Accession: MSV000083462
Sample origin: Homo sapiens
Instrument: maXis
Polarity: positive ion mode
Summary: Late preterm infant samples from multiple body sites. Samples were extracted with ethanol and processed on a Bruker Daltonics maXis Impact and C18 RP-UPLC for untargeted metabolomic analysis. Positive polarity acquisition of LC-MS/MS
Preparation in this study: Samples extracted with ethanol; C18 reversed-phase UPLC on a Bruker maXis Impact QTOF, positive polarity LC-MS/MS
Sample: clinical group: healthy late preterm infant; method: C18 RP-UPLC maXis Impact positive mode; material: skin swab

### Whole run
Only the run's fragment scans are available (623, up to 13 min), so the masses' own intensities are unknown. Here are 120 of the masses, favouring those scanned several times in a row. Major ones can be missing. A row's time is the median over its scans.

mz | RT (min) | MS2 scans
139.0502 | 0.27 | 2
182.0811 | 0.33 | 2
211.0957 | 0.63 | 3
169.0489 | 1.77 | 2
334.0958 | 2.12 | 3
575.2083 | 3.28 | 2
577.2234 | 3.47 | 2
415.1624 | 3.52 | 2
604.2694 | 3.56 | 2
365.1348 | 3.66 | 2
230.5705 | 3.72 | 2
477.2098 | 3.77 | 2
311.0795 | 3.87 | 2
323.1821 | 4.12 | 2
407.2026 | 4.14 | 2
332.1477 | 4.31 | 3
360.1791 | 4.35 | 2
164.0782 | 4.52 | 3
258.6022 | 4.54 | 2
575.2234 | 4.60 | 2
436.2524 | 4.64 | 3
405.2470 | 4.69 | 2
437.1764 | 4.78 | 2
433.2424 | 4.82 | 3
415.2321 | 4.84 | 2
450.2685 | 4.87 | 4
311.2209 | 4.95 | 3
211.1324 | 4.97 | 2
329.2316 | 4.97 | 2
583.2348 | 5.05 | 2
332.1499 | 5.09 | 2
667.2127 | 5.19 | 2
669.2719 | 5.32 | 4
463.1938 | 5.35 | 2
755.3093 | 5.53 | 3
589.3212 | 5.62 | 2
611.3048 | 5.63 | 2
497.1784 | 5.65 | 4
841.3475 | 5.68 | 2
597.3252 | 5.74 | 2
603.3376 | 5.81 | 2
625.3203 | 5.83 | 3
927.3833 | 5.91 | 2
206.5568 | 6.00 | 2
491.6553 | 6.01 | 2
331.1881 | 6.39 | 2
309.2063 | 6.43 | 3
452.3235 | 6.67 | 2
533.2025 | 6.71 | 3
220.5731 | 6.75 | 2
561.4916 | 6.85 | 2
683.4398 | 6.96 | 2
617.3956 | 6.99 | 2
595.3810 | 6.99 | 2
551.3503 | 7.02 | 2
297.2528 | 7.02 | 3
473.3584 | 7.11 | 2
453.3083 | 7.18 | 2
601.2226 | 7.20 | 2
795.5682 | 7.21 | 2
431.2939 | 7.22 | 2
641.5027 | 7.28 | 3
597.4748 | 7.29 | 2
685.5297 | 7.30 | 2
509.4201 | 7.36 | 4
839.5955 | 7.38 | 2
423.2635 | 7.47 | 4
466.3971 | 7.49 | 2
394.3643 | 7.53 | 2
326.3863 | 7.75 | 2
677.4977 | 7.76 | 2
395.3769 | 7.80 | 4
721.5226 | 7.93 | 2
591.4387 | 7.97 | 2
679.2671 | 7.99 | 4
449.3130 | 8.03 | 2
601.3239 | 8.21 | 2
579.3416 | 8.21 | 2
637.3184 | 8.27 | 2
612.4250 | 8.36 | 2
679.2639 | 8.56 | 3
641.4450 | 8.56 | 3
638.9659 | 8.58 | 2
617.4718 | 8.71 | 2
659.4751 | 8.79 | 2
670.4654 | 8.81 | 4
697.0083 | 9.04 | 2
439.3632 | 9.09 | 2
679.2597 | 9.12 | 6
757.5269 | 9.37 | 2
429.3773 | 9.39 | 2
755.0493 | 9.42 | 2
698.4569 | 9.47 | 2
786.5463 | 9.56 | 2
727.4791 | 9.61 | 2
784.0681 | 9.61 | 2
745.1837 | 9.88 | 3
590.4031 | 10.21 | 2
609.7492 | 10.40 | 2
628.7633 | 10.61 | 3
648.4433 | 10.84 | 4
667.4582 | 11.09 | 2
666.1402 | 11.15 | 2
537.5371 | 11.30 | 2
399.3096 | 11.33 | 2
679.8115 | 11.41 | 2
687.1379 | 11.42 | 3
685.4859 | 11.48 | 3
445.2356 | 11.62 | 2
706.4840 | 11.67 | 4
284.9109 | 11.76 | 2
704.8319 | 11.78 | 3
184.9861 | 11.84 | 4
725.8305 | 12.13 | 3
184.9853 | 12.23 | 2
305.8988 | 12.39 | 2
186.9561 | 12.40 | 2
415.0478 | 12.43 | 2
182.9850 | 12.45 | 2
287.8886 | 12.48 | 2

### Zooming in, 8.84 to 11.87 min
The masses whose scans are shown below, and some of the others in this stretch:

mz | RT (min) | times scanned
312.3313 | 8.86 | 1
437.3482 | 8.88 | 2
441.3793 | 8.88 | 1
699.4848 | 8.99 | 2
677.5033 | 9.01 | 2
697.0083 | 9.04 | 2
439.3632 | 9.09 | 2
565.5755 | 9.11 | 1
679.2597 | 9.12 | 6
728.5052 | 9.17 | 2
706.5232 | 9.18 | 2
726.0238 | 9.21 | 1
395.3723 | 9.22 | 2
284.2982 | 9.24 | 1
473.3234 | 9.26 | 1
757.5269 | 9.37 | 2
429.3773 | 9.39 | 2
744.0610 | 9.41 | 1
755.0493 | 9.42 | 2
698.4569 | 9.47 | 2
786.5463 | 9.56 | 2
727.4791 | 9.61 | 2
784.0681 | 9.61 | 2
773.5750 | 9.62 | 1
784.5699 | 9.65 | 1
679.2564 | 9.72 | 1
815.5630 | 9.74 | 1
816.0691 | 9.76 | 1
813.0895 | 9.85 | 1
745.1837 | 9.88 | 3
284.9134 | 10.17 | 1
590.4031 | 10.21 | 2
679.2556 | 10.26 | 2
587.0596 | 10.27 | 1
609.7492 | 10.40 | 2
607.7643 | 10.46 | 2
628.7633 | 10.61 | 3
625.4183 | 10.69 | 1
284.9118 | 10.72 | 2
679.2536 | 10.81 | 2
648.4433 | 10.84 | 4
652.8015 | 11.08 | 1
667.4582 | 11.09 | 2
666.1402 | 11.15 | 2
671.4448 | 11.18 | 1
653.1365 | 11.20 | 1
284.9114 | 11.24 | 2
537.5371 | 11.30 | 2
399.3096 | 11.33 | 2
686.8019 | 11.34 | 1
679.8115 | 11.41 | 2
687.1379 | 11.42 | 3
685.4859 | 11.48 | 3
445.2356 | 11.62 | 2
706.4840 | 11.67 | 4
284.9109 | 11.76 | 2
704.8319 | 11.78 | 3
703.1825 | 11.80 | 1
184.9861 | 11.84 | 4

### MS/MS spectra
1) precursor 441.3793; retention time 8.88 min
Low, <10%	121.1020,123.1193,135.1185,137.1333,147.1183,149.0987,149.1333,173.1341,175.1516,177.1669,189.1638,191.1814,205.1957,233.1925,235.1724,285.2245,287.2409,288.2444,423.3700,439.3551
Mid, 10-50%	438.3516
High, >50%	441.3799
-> Precursor loses H2O to 423.3700. Small ions: 149.1333 C11H17+, 137.1333 C10H17+, 135.1185 C10H15+, 121.1020 C9H13+. No confident formula. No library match.

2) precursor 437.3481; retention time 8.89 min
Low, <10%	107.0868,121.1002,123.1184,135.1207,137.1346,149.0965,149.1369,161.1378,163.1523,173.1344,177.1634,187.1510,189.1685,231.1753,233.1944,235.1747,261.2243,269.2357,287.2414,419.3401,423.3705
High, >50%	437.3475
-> Precursor loses H2O to 419.3401. Small ions: 137.1346 C10H17+, 123.1184 C9H15+, 107.0868 C8H11+. No confident formula. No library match.

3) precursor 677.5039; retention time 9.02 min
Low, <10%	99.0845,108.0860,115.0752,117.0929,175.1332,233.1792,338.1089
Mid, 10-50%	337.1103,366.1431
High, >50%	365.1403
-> Best ion formula, uncertain: C37H70N2NaO7+. This scan alone may not settle the call.

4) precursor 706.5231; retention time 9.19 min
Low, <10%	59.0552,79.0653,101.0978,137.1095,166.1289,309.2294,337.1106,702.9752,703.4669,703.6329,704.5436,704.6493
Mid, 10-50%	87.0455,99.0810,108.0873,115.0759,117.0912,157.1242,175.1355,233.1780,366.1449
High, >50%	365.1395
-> Best ion formula, uncertain: C41H73NO6P+. This ion alone may not settle the call.

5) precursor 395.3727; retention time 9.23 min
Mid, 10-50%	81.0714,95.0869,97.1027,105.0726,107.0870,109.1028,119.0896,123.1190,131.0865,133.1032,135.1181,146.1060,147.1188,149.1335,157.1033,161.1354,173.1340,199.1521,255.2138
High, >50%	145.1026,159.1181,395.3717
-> Best ion formula, uncertain: C29H47+. Confidence 0.85. Class: Steroids and steroid derivatives. This scan alone may not settle the call.
Peak assignments: 81.0714 C6H9+; 95.0869 C7H11+; 97.1027 C7H13+; 107.0870 C8H11+; 109.1028 C8H13+; 131.0865 C10H11+; 133.1032 C10H13+; 135.1181 C10H15+; 145.1026 C11H13+; 147.1188 C11H15+; 149.1335 C11H17+; 157.1033 C12H13+; 159.1181 C12H15+; 173.1340 C13H17+; 255.2138 C19H27+ (loss of C10H20); 395.3717 precursor
Structure candidates, most likely first: 0.13 Ikshusterol, CCC(CCC(C)C1CCC2C3C(O)C=C4CC(O)CCC4(C)C3CCC12C)C(C)C as [M+H-2H2O]+; 0.03 Stigmast-4-ene-3,6-diol, CCC(CCC(C)C1CCC2C3CC(O)C4=CC(O)CCC4(C)C3CCC12C)C(C)C as [M+H-2H2O]+; 0.03 CCC(CCC(C)C1CCC2C3C=CC4=CC=CCC4(C)C3CCC12C)C(C)C as [M+H]+; 0.81 something else

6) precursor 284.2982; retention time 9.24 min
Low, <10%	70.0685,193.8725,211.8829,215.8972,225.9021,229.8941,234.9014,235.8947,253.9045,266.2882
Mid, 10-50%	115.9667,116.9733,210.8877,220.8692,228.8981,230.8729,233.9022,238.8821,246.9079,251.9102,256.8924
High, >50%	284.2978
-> Likely inorganic or metal-containing ion. Confidence 0.80.

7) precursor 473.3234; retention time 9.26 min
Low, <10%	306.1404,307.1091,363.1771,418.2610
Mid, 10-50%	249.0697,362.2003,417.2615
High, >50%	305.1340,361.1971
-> Best ion formula, uncertain: C29H46O3P+. This scan alone may not settle the call. Confidence 0.64.
Peak assignments: 305.1340 C17H22O3P+ (loss of C12H24); 361.1971 C21H30O3P+ (loss of C8H16)
Structure candidates for C29H45O3P [M+H]+, most likely first: 0.13 CC(C)(C)c1ccc(OP(C)(=O)Oc2ccc(C(C)(C)C)cc2C(C)(C)C)c(C(C)(C)C)c1; 0.07 bis(2,4-ditert-butylphenyl) methyl phosphite, COP(Oc1ccc(C(C)(C)C)cc1C(C)(C)C)Oc1ccc(C(C)(C)C)cc1C(C)(C)C; 0.06 Cc1cc(C(C)(C)C)c(OP(O)Oc2ccc(C(C)(C)C)cc2C(C)(C)C)c(C(C)(C)C)c1; 0.74 something else

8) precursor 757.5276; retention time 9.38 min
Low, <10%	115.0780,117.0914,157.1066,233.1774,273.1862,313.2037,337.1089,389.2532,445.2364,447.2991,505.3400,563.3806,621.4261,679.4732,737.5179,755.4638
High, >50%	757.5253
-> Best ion formula, uncertain: C42H75N2NaO6P+. This ion alone may not settle the call. Confidence 0.87.
Peak assignments: 117.0914 C6H13O2+; 757.5253 precursor

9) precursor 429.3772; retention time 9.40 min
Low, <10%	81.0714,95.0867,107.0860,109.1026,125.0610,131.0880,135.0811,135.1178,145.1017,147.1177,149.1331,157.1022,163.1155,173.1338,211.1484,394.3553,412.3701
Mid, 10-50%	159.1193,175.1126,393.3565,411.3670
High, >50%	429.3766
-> [M+H]+ of C29H48O2; a weak lead is CCC(CCC(C)C1CCC2C3C(=O)C=C4CC(O)CCC4(C)C3CCC12C)C(C)C or something close to it. Confidence 0.50. Class: Steroids and steroid derivatives.
Peak assignments: 81.0714 C6H9+; 95.0867 C7H11+; 107.0860 C8H11+; 109.1026 C8H13+; 125.0610 C7H9O2+; 135.0811 C9H11O+; 135.1178 C10H15+; 145.1017 C11H13+; 147.1177 C11H15+; 149.1331 C11H17+; 157.1022 C12H13+; 173.1338 C13H17+; 175.1126 C12H15O+; 211.1484 C16H19+; 393.3565 C29H45+ (loss of 2 H2O); 411.3670 C29H47O+ (loss of H2O); 429.3766 precursor
Structure candidates for C29H48O2 [M+H]+, most likely first: 0.24 CCC(CCC(C)C1CCC2C3C(=O)C=C4CC(O)CCC4(C)C3CCC12C)C(C)C; 0.10 6alpha-hydroxystigmast-4-en-3-one, CCC(CCC(C)C1CCC2C3CC(O)C4=CC(=O)CCC4(C)C3CCC12C)C(C)C; 0.05 CCC(CCC(C)C1CCC2C3C(C=O)=C4CC(O)CCC4(C)C3CCC12C)C(C)C; 0.61 something else

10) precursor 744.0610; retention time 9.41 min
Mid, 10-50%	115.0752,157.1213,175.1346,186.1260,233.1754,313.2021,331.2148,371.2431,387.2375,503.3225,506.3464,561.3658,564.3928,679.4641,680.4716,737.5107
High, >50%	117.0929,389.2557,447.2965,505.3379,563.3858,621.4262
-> Small ions: 117.0929 C6H13O2+. No confident formula. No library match.

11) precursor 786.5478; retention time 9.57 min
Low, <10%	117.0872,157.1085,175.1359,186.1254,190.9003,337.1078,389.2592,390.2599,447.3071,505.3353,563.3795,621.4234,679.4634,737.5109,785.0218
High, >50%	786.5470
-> A weak lead: PC O-36:6, C44H78NO7P, [M+Na]+. This ion alone may not settle the call. Confidence 0.66.
Peak assignments: 186.1254 C11H17NNa+; 786.5470 precursor

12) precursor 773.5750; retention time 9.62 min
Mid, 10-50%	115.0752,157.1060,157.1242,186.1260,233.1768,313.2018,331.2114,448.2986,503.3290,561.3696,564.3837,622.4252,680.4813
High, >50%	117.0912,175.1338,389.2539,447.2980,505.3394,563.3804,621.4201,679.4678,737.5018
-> Small ions: 157.1242 C9H17O2+. No confident formula. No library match.

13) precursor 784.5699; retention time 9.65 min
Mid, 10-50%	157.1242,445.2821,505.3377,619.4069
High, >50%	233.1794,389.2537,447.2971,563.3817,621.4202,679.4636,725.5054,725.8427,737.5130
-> Best ion formula, uncertain: C44H83NO6PS+. This scan alone may not settle the call. Confidence 0.69.
Peak assignments: 157.1242 C9H17O2+; 389.2537 C24H37O2S+; 447.2971 C27H43O3S+

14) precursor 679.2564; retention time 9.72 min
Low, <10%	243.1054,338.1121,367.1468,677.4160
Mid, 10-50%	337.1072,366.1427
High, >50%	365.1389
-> Ranked ion formulas (unconfirmed): C33H43O15+ 0.29; C31H44NaO15+ 0.11; C40H39O10+ 0.09. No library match.

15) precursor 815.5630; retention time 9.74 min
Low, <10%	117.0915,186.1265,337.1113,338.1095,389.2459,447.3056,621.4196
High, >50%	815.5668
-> Best ion formula, uncertain: C46H81NaO8P+. This ion alone may not settle the call. Confidence 0.74.
Peak assignments: 117.0915 C6H13O2+; 815.5668 precursor

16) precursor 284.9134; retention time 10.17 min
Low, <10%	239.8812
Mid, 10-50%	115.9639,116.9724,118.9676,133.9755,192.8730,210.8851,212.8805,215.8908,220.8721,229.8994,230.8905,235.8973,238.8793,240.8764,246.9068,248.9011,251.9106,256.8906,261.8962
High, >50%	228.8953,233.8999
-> Likely inorganic or metal-containing ion. Confidence 0.80.

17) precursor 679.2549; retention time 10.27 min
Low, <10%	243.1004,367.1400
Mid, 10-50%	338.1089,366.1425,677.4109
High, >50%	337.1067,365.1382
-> Ranked ion formulas (unconfirmed): C40H39O10+ 0.12. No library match.

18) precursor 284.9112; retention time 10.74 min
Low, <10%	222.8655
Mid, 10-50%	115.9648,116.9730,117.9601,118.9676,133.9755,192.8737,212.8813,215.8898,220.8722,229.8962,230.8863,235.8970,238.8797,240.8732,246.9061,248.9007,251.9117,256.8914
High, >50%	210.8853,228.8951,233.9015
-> Likely inorganic or metal-containing ion. Confidence 0.80.

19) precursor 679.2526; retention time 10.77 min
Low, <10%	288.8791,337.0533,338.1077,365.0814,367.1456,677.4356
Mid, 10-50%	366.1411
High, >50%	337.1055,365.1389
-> Ranked ion formulas (unconfirmed): C40H39O10+ 0.23. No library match.

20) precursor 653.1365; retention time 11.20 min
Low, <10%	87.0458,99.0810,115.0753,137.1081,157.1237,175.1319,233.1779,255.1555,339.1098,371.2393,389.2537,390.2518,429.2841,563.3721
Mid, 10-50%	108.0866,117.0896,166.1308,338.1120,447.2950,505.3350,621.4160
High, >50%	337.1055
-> Small ions: 137.1081 C8H13N2+, 87.0458 C4H7O2+. No confident formula. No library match.

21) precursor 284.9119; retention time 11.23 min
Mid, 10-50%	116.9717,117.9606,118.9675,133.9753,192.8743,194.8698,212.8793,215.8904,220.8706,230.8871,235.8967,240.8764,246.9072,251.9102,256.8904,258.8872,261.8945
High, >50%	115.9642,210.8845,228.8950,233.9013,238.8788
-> Likely inorganic or metal-containing ion. Confidence 0.80.

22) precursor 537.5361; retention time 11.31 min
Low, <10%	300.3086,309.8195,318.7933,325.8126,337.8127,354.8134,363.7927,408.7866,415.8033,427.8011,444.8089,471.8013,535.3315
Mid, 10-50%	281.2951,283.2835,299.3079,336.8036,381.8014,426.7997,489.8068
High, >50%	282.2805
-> [M+H]+ of C34H68N2O2; a weak lead is N-[2-(hexadecanoylamino)ethyl]hexadecanamide, CCCCCCCCCCCCCCCC(=O)NCCNC(=O)CCCCCCCCCCCCCCC or something close to it. Confidence 0.65. Class: Fatty Acyls.
Peak assignments: 281.2951 C18H37N2+; 282.2805 C18H36NO+; 299.3079 C18H39N2O+

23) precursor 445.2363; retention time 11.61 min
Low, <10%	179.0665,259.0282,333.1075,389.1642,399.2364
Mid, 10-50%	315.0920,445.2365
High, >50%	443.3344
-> Best ion formula, uncertain: C20H39NaO7P+. This scan alone may not settle the call. Some main peaks are unassigned, so the spectrum may be mixed.

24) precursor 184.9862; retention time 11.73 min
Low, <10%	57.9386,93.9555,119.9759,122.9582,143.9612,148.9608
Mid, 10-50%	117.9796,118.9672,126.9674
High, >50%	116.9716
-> Likely inorganic or metal-containing ion. Confidence 0.80.

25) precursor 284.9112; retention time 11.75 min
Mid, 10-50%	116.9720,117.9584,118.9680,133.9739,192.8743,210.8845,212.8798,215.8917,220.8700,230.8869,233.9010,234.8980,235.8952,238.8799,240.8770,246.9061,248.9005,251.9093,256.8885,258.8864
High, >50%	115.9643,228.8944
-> Likely inorganic or metal-containing ion. Confidence 0.80.

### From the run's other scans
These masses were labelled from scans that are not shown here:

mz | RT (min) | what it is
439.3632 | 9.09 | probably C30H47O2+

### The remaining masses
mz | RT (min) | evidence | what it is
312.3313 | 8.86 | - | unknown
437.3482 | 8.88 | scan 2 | unknown
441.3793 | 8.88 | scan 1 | unknown
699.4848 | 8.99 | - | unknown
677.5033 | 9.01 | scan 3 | tentatively C37H70N2NaO7+
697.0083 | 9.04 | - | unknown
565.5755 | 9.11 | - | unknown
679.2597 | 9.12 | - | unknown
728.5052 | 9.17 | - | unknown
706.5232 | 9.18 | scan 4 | tentatively C41H73NO6P+
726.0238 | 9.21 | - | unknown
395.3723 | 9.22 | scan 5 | tentatively C29H47+
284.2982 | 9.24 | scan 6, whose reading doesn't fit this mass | unknown
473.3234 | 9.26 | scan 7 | tentatively C29H46O3P+
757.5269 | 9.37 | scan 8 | tentatively C42H75N2NaO6P+
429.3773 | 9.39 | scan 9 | tentatively CCC(CCC(C)C1CCC2C3C(=O)C=C4CC(O)CCC4(C)C3CCC12C)C(C)C or an isomer, C29H48O2 [M+H]+
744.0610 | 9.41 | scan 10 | unknown
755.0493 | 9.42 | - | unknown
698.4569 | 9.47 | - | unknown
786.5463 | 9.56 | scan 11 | tentatively PC O-36:6, C44H78NO7P [M+Na]+
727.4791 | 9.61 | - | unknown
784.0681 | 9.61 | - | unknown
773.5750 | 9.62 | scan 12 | unknown
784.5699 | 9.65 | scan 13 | tentatively C44H83NO6PS+
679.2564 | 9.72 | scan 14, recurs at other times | unknown (perhaps background, or a peak's tail)
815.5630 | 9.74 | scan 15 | tentatively C46H81NaO8P+
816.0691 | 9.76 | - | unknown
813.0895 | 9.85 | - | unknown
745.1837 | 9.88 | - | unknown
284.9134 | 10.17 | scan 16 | probably an inorganic or metal-containing ion
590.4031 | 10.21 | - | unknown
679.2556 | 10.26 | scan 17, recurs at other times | unknown (perhaps background, or a peak's tail)
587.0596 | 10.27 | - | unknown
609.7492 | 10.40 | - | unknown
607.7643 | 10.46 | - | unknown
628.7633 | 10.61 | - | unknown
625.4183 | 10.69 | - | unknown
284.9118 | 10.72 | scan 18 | probably an inorganic or metal-containing ion
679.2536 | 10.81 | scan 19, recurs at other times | unknown (perhaps background, or a peak's tail)
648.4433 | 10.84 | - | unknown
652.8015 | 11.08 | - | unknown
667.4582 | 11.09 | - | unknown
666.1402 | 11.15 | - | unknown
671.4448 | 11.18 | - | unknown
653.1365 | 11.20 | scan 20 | unknown
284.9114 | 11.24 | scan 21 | probably an inorganic or metal-containing ion
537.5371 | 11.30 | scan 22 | tentatively N-[2-(hexadecanoylamino)ethyl]hexadecanamide or an isomer, C34H68N2O2 [M+H]+, usually a lab contaminant
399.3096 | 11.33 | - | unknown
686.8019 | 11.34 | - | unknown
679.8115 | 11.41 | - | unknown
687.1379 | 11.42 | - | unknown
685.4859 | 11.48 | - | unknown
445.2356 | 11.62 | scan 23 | tentatively C20H39NaO7P+ (the spectrum may be mixed)
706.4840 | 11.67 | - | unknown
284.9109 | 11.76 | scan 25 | probably an inorganic or metal-containing ion
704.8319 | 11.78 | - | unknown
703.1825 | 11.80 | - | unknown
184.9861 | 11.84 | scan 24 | probably an inorganic or metal-containing ion